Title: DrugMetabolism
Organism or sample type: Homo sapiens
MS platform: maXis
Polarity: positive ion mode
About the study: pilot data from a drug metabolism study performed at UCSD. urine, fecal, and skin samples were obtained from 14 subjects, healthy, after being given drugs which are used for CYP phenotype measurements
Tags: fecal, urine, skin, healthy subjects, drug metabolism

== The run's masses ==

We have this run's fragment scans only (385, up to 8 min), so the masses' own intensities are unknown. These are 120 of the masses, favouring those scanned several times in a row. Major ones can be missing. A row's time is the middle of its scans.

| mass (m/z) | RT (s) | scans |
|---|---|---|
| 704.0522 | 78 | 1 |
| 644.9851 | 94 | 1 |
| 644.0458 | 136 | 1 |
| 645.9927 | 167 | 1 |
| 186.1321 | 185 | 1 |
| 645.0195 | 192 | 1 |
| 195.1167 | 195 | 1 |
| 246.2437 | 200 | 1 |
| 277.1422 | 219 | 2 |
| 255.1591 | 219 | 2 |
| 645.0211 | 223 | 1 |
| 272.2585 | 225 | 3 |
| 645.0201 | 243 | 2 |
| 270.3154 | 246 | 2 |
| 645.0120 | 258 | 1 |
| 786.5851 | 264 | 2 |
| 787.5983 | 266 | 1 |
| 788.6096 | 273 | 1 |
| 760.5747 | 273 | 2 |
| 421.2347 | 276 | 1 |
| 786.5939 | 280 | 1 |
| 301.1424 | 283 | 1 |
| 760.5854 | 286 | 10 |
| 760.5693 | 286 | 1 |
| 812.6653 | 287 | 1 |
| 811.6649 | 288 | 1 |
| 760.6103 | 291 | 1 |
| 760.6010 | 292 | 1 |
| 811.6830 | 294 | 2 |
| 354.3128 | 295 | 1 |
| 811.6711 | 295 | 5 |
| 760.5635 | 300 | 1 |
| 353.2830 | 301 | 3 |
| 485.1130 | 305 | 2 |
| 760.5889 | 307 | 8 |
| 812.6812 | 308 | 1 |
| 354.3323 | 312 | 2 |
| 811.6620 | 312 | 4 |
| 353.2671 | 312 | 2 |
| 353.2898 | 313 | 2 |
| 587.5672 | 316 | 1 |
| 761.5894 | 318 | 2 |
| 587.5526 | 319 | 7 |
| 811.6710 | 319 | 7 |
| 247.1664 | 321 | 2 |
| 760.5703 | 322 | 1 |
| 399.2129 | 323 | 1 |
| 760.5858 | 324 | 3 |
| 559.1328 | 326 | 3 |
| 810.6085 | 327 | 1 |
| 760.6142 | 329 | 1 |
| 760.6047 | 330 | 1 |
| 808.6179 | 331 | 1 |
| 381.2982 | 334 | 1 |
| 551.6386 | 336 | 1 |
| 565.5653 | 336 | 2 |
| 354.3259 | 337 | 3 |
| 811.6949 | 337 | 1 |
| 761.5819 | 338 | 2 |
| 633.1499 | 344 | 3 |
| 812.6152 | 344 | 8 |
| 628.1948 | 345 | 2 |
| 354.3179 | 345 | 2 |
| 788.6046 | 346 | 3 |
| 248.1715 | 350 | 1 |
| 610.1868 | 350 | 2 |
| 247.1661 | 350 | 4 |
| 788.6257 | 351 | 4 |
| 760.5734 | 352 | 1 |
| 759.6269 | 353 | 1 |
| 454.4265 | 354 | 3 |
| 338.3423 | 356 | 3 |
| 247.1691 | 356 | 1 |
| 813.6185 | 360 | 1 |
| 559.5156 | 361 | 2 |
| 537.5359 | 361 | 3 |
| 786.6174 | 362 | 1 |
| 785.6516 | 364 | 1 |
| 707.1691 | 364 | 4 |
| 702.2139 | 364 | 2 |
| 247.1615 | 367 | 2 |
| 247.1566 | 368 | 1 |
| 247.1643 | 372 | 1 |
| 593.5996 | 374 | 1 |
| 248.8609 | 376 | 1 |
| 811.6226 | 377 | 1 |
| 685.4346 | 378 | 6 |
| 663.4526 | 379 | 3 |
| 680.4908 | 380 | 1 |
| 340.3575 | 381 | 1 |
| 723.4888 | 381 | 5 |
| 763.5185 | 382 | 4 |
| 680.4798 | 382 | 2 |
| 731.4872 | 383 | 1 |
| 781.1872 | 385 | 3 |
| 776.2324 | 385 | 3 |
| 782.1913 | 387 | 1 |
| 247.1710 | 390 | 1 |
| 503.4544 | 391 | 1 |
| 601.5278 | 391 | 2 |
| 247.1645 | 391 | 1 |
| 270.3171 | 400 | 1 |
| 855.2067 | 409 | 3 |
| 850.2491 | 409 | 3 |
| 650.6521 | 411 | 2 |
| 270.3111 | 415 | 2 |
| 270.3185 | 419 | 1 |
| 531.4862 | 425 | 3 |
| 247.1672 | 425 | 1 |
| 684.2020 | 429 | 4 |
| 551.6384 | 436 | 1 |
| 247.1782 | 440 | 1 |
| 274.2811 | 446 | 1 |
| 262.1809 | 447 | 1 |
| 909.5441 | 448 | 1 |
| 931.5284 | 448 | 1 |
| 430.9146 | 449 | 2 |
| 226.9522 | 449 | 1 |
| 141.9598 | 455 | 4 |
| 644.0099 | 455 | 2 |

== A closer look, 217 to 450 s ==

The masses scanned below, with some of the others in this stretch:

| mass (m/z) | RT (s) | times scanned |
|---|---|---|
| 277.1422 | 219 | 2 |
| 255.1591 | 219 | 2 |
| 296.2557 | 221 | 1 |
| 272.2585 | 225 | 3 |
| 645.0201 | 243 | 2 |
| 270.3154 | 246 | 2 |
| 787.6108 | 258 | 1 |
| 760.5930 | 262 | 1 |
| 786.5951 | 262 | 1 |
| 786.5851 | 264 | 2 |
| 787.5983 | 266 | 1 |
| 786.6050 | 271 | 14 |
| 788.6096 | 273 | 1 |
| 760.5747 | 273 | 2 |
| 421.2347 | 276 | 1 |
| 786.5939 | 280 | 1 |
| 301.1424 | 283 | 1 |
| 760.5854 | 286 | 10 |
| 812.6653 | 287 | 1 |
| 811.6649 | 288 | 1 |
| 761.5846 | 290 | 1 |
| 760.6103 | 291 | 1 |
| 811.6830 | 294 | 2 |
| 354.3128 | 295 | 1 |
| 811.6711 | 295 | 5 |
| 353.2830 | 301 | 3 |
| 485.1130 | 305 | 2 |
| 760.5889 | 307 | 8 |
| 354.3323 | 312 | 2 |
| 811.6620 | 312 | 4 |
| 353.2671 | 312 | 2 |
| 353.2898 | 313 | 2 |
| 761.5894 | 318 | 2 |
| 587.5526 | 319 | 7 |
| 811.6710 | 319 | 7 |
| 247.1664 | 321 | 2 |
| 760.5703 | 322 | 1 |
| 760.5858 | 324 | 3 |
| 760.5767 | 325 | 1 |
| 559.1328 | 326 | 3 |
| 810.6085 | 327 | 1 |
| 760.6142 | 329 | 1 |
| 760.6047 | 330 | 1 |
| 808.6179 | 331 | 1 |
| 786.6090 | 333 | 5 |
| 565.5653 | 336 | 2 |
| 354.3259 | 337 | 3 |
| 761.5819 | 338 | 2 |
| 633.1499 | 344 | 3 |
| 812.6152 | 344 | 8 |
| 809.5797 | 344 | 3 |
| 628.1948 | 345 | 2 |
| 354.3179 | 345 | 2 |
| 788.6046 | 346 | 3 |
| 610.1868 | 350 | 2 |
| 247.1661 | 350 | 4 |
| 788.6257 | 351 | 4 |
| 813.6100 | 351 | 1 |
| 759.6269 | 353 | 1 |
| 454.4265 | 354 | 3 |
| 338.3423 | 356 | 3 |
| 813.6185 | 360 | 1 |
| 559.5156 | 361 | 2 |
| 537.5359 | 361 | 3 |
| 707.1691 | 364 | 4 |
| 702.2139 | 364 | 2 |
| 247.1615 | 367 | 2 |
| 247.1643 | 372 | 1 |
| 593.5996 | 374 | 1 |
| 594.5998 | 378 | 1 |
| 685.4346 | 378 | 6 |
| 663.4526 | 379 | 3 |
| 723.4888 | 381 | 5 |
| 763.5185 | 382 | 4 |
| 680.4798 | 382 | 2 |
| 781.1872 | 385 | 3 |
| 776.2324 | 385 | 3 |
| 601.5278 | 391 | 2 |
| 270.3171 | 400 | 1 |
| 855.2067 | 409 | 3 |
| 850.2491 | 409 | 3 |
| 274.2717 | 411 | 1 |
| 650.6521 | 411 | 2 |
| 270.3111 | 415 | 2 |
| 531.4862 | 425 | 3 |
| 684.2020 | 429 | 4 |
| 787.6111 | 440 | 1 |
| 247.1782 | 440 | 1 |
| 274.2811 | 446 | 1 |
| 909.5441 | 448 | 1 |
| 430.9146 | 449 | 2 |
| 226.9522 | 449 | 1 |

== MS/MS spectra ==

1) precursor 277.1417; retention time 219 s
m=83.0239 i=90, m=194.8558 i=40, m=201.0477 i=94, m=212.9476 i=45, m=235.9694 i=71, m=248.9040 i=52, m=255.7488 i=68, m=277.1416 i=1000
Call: Best ion formula, uncertain: C16H21O4+. This scan alone may not settle the call.

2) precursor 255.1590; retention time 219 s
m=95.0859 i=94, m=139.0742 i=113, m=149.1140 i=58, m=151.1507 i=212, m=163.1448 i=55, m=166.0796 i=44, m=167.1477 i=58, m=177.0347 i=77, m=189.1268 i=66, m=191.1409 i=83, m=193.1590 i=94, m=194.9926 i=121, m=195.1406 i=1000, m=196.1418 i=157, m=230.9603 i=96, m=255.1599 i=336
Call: Ion formula C14H23O4+; adduct and structure open. This scan alone may not settle the call. Some main peaks are unassigned, so the spectrum may be mixed.

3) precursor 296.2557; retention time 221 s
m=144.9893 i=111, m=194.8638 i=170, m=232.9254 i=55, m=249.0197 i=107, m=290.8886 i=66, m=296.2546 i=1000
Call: Best ion formula, uncertain: C16H35NNaO2+. This ion alone may not settle the call.

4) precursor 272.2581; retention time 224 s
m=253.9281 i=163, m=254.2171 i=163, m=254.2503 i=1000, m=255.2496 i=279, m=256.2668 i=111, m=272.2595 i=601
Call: Ion formula C16H34NO2+; adduct and structure open.

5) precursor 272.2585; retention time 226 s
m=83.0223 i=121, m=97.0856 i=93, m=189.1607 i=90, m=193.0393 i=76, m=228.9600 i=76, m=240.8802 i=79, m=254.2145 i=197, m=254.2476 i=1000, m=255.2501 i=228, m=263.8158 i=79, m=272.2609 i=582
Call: Precursor loses H2O to 254.2476. Tentative formulas, best first: C16H34NO2+, score 0.52. The first would be C16H33NO2 as [M+H]+.

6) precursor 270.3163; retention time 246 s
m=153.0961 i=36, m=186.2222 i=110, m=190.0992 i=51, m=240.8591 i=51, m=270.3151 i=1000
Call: Ion formula C18H40N+; adduct and structure open.

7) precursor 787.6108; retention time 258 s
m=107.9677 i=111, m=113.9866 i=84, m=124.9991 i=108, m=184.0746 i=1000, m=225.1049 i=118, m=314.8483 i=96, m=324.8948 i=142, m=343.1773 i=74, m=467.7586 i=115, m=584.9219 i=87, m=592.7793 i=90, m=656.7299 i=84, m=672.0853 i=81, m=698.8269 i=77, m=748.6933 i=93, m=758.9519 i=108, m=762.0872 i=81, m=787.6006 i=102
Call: Best ion formula, uncertain: C44H85NO8P+. What was isolated is the M+1 isotope of that ion.

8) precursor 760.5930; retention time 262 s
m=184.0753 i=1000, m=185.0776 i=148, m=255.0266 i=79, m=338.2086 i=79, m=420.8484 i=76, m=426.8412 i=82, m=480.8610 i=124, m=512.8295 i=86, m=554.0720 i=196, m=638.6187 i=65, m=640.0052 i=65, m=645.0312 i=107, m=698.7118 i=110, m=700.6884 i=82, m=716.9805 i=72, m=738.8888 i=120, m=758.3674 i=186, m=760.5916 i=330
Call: Likely the lipid PC 34:1 (C42H82NO8P, [M+H]+). This scan alone may not settle the call.
Peak formulas, by exact mass: 184.0753 = C12H10NO+

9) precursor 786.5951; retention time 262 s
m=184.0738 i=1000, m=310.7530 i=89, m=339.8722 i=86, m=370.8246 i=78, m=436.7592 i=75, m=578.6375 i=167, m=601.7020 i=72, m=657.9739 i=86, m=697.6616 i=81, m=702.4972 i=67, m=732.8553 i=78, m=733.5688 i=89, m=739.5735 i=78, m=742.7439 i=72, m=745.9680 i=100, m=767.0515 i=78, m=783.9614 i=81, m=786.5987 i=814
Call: Best ion formula, uncertain: C44H85NO8P+.
Peak formulas, by exact mass: 702.4972 = C38H73NO8P+ (C6H12 lost); 733.5688 = C41H82O8P+ (C3H3N lost); 786.5987 = precursor

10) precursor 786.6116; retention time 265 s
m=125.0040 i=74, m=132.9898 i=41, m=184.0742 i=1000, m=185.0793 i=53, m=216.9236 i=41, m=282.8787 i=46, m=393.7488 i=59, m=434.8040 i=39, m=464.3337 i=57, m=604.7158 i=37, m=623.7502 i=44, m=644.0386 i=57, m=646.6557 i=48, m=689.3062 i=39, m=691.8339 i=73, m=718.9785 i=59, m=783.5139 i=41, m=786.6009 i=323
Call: A weak lead: SM 38:4;O3, C43H81N2O7P, [M+NH4]+.
Peak formulas, by exact mass: 646.6557 = C42H84N3O+ (CHO6P lost); 786.6009 = precursor

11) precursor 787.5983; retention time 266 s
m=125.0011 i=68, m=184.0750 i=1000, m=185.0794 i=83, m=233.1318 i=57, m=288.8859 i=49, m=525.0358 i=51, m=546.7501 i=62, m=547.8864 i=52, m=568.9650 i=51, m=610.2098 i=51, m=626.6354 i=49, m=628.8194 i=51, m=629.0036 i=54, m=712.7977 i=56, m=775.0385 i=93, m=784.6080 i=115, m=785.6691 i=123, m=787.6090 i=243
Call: Best ion formula, uncertain: C44H85NO8P+. What was isolated is the M+1 isotope of that ion.

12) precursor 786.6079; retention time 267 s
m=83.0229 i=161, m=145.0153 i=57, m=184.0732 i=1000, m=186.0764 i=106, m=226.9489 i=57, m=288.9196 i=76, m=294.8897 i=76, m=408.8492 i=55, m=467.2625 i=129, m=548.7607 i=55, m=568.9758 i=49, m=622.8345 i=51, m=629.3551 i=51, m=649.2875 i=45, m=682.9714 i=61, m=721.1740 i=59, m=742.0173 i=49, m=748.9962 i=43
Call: Ion formula C44H85NO8P+; adduct and structure open. This scan alone may not settle the call.

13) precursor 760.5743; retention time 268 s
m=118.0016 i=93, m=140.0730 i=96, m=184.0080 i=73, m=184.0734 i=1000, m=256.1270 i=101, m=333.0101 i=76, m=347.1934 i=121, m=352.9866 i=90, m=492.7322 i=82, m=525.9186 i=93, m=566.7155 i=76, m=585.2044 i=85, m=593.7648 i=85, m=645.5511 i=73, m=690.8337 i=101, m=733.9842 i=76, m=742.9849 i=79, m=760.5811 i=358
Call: Likely the lipid PC 34:2 (C42H80NO8P, [M+H]+). What was isolated is the M+2 isotope of that ion.

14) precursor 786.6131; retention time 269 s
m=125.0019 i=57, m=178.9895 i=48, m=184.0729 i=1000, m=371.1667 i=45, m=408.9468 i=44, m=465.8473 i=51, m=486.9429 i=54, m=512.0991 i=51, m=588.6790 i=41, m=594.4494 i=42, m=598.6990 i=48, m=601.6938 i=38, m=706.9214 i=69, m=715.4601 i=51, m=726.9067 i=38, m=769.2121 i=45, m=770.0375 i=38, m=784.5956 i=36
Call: A weak lead: SM 38:4;O3, C43H81N2O7P, [M+NH4]+.

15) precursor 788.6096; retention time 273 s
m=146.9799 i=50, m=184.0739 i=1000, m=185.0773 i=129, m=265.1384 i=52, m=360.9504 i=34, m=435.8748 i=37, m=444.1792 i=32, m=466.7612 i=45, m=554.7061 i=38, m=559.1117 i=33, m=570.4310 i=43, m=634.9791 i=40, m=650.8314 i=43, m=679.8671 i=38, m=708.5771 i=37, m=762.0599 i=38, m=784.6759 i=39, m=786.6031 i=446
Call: Best ion formula, uncertain: C44H85NO8P+. What was isolated is the M+2 isotope of that ion.

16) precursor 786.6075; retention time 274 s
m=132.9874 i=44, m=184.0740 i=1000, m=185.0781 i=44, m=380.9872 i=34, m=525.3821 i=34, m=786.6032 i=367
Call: Ion formula C44H85NO8P+; adduct and structure open. This scan alone may not settle the call.

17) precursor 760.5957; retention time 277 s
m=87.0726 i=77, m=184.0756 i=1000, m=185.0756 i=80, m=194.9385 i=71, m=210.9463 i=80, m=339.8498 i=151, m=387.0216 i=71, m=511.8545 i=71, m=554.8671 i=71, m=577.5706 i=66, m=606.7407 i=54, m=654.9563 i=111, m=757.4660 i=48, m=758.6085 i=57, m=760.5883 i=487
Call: A weak lead: SM 36:3;O3, C41H79N2O7P, [M+NH4]+.
Peak formulas, by exact mass: 184.0756 = C12H10NO+; 760.5883 = precursor

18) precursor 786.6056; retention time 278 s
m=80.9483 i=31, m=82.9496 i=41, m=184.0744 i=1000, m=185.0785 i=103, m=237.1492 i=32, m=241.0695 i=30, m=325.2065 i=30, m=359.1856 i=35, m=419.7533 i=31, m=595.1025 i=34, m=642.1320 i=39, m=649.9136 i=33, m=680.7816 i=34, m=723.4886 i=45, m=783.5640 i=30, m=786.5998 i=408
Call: Ion formula C44H85NO8P+; adduct and structure open. This scan alone may not settle the call.

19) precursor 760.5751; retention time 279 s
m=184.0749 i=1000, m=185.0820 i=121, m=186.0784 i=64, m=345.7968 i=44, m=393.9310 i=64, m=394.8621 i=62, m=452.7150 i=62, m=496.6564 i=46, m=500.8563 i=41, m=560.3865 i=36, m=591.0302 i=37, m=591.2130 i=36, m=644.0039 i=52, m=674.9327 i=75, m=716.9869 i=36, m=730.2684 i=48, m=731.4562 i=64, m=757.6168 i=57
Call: Likely the lipid PC 34:2 (C42H80NO8P, [M+H]+). What was isolated is the M+2 isotope of that ion.

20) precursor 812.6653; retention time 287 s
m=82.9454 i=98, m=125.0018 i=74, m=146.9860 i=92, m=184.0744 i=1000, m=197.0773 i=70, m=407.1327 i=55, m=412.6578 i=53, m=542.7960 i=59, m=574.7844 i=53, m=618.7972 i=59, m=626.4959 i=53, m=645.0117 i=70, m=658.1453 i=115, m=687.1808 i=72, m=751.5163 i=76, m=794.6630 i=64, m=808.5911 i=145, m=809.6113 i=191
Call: Ion C46H91N3O6P+, likely [M+NH4]+ of C46H87N2O6P; structure open.
Peak formulas, by exact mass: 626.4959 = C35H69N3O4P+ (C11H22O2 lost)

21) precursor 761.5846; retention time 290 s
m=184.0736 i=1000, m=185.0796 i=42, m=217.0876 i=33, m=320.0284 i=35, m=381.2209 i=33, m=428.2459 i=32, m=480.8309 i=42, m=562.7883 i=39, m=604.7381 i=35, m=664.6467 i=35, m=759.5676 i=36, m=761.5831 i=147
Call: Best ion formula, uncertain: C41H82N2O8P+.

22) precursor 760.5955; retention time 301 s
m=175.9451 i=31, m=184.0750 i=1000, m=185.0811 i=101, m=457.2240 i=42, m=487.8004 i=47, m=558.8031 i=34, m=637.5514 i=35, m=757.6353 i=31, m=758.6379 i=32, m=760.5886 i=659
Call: A weak lead: SM 36:3;O3, C41H79N2O7P, [M+NH4]+. This scan alone may not settle the call.
Peak formulas, by exact mass: 184.0750 = C12H10NO+; 760.5886 = precursor

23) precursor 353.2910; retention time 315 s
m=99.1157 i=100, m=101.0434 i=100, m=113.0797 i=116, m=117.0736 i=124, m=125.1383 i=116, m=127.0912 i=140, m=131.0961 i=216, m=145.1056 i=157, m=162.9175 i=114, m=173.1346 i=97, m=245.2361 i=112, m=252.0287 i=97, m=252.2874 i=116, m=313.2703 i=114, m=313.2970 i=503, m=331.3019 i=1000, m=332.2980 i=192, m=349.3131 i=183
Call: Small ions: 99.1157 C7H15+.

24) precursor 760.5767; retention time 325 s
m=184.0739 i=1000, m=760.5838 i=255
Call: A weak lead: PC 34:1, C42H82NO8P, [M+H]+.

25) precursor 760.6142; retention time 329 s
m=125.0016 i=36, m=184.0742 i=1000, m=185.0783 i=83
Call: Likely the lipid PC O-35:1 (C43H86NO7P, [M+H]+).

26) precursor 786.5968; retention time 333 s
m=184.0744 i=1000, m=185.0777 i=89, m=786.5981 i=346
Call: Ion formula C44H85NO8P+; adduct and structure open. Likely class: Glycerophospholipids. This scan alone may not settle the call.

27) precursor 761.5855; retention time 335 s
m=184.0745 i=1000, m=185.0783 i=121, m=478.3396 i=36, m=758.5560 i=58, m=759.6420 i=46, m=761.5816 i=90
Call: Best ion formula, uncertain: C41H82N2O8P+.

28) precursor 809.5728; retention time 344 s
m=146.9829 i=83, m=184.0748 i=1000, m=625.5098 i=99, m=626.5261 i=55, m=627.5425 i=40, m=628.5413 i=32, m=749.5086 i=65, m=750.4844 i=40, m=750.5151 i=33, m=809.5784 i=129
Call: Best ion formula, uncertain: C45H82N2O8P+. This scan alone may not settle the call.
Peak formulas, by exact mass: 146.9829 = C4H4O4P+; 184.0748 = C12H10NO+; 749.5086 = C43H74O8P+ (C2H8N2 lost); 809.5784 = precursor

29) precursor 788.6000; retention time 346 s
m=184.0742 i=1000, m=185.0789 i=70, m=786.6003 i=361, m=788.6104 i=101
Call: Best ion formula, uncertain: C44H85NO8P+. What was isolated is the M+2 isotope of that ion.

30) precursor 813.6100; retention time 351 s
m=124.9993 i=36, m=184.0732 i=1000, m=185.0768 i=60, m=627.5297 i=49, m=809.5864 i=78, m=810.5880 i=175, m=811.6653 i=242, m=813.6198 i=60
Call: Best ion formula, uncertain: C45H86N2O8P+. This spectrum alone may not be enough to confirm it.

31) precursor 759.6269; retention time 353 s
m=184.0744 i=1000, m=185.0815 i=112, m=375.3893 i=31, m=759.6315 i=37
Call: Ion C43H88N2O6P+, likely [M+H]+ of C43H87N2O6P; structure open.

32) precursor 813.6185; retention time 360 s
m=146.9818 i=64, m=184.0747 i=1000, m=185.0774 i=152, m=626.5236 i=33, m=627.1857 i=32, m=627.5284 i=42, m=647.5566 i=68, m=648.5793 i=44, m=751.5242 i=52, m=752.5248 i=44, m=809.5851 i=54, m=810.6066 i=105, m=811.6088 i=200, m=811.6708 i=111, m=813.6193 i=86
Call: Lipid PC 38:3 (C46H86NO8P, [M+H]+); chains and positions are not fixed. What was isolated is the M+1 isotope of that ion.

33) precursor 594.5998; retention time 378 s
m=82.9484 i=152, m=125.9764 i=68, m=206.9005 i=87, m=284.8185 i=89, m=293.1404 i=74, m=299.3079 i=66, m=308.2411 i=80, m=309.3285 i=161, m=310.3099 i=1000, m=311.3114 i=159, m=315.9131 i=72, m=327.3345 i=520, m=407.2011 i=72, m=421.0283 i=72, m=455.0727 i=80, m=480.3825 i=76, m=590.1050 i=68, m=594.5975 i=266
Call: Best ion formula, uncertain: C38H77N2O2+. What was isolated is the M+1 isotope of that ion.

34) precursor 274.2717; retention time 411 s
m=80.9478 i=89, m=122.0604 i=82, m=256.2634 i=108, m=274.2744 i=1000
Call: Best ion formula, uncertain: C16H36NO2+. This scan alone may not settle the call.

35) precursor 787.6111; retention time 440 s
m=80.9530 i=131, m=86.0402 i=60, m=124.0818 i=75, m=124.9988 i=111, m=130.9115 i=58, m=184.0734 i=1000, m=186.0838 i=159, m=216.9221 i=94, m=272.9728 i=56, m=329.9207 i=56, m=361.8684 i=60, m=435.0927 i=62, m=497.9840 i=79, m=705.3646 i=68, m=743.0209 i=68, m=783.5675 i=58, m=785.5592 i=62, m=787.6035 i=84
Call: A weak lead: SM 42:6;O2, C47H85N2O6P, [M+H-H2O]+.

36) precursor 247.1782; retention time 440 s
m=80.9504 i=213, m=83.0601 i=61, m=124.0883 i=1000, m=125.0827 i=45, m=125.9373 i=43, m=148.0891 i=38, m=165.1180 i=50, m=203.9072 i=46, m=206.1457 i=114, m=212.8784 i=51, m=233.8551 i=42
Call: Tentative formulas, best first: C15H23N2O+, score 0.22.

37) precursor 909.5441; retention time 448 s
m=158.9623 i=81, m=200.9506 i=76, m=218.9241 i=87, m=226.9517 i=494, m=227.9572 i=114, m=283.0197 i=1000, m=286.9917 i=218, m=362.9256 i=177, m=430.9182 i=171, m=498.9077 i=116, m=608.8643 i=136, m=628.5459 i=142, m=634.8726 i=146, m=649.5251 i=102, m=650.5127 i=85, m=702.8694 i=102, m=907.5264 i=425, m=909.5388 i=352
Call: Likely the lipid PI O-38:5;O (C47H83O13P, [M+Na]+).

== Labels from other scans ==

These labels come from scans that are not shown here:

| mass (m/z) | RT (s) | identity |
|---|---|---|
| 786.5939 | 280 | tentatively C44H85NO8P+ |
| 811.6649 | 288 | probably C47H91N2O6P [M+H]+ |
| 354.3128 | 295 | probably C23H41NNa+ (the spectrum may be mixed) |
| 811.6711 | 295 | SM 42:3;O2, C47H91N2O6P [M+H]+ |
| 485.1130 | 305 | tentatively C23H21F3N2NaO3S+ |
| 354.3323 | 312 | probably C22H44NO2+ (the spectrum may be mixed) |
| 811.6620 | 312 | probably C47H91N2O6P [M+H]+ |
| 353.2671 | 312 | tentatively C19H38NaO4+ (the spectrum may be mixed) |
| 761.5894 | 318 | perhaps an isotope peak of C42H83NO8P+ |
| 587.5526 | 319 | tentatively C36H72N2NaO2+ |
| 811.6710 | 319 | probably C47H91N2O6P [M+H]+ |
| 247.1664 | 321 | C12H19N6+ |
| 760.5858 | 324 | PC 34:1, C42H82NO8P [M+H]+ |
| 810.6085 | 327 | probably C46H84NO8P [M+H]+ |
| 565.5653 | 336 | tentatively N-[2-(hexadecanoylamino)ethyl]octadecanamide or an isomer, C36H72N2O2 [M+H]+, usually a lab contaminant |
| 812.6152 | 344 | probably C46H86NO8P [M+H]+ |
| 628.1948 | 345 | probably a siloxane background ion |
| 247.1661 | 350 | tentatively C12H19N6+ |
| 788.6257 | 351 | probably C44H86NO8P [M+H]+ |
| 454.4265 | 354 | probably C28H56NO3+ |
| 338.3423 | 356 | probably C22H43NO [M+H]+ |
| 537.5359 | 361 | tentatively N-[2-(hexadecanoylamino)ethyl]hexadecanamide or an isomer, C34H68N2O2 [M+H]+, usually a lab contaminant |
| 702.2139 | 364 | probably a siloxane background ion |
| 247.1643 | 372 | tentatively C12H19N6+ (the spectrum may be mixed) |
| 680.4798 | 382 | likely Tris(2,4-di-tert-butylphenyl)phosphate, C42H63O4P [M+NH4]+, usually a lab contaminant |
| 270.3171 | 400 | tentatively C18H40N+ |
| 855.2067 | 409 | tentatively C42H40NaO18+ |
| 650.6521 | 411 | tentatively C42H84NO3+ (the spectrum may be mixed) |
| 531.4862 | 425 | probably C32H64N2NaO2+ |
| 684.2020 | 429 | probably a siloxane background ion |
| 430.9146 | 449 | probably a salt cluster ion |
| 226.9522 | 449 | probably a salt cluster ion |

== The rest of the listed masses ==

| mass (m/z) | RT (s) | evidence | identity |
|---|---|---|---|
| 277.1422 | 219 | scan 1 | tentatively C16H21O4+ |
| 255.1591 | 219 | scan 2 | probably C14H23O4+ (the spectrum may be mixed) |
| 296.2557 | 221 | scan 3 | tentatively C16H35NNaO2+ |
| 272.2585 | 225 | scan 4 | probably C16H34NO2+ |
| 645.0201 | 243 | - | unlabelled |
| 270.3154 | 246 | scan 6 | probably C18H40N+ |
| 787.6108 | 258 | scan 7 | perhaps an isotope peak of C44H85NO8P+ |
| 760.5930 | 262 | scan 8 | likely PC 34:1, C42H82NO8P [M+H]+ |
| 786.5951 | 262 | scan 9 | tentatively C44H85NO8P+ |
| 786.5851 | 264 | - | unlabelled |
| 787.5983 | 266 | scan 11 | perhaps an isotope peak of C44H85NO8P+ |
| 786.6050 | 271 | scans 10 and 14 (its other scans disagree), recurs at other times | tentatively SM 38:4;O3, C43H81N2O7P [M+NH4]+ (perhaps background, or a peak's tail) |
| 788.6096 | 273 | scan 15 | perhaps an isotope peak of C44H85NO8P+ |
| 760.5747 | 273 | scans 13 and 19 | perhaps an isotope peak of C42H81NO8P+ |
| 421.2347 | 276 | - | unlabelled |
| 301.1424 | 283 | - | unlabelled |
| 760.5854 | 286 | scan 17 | tentatively SM 36:3;O3, C41H79N2O7P [M+NH4]+ |
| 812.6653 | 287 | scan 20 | probably C46H87N2O6P [M+NH4]+ |
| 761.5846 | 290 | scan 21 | tentatively C41H82N2O8P+ |
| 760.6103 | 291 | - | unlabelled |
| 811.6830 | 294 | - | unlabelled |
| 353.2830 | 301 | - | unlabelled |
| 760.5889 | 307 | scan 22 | tentatively SM 36:3;O3, C41H79N2O7P [M+NH4]+ |
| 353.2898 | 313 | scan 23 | unlabelled |
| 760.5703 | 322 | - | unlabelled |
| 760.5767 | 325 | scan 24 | tentatively PC 34:1, C42H82NO8P [M+H]+ |
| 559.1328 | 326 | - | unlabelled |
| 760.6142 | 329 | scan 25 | likely PC O-35:1, C43H86NO7P [M+H]+ |
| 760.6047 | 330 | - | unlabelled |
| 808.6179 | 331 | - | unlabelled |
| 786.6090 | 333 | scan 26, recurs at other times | probably C44H85NO8P+ (perhaps background, or a peak's tail) |
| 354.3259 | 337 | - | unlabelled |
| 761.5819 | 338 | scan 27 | tentatively C41H82N2O8P+ |
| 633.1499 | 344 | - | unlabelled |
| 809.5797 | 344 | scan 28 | tentatively C45H82N2O8P+ |
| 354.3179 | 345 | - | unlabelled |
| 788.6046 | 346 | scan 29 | perhaps an isotope peak of C44H85NO8P+ |
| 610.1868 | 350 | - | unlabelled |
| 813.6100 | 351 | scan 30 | tentatively C45H86N2O8P+ |
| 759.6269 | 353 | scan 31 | probably C43H87N2O6P [M+H]+ |
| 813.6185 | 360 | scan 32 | perhaps an isotope peak of C46H87NO8P+ |
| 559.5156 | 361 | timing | probably [M+Na]+ of the molecule that gives 537.5359 (tentatively N-[2-(hexadecanoylamino)ethyl]hexadecanamide or an isomer), usually a lab contaminant |
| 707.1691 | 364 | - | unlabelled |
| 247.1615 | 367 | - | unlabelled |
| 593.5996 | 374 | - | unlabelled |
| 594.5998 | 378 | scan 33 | perhaps an isotope peak of C38H77N2O2+ |
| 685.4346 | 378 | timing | probably [M+Na]+ of the molecule that gives 680.4798 (likely Tris(2,4-di-tert-butylphenyl)phosphate), usually a lab contaminant |
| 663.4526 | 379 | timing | probably [M+H]+ of the molecule that gives 680.4798 (likely Tris(2,4-di-tert-butylphenyl)phosphate), usually a lab contaminant |
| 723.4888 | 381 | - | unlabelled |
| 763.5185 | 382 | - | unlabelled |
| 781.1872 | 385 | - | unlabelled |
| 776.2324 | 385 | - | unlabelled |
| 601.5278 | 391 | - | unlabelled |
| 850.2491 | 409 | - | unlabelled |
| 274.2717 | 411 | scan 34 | tentatively C16H36NO2+ |
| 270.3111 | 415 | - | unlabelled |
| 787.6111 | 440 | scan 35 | tentatively SM 42:6;O2, C47H85N2O6P [M+H-H2O]+ |
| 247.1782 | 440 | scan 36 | unlabelled |
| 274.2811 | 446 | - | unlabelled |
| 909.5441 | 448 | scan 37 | likely PI O-38:5;O, C47H83O13P [M+Na]+ |

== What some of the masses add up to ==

- At 361 s, 2 masses probably come from one molecule, tentatively N-[2-(hexadecanoylamino)ethyl]hexadecanamide or an isomer (C34H68N2O2), usually a lab contaminant: 537.5359 [M+H]+ and 559.5156 [M+Na]+.
- At 382 s, 3 masses probably come from one molecule, likely Tris(2,4-di-tert-butylphenyl)phosphate (C42H63O4P), usually a lab contaminant: 680.4798 [M+NH4]+, 663.4526 [M+H]+ and 685.4346 [M+Na]+.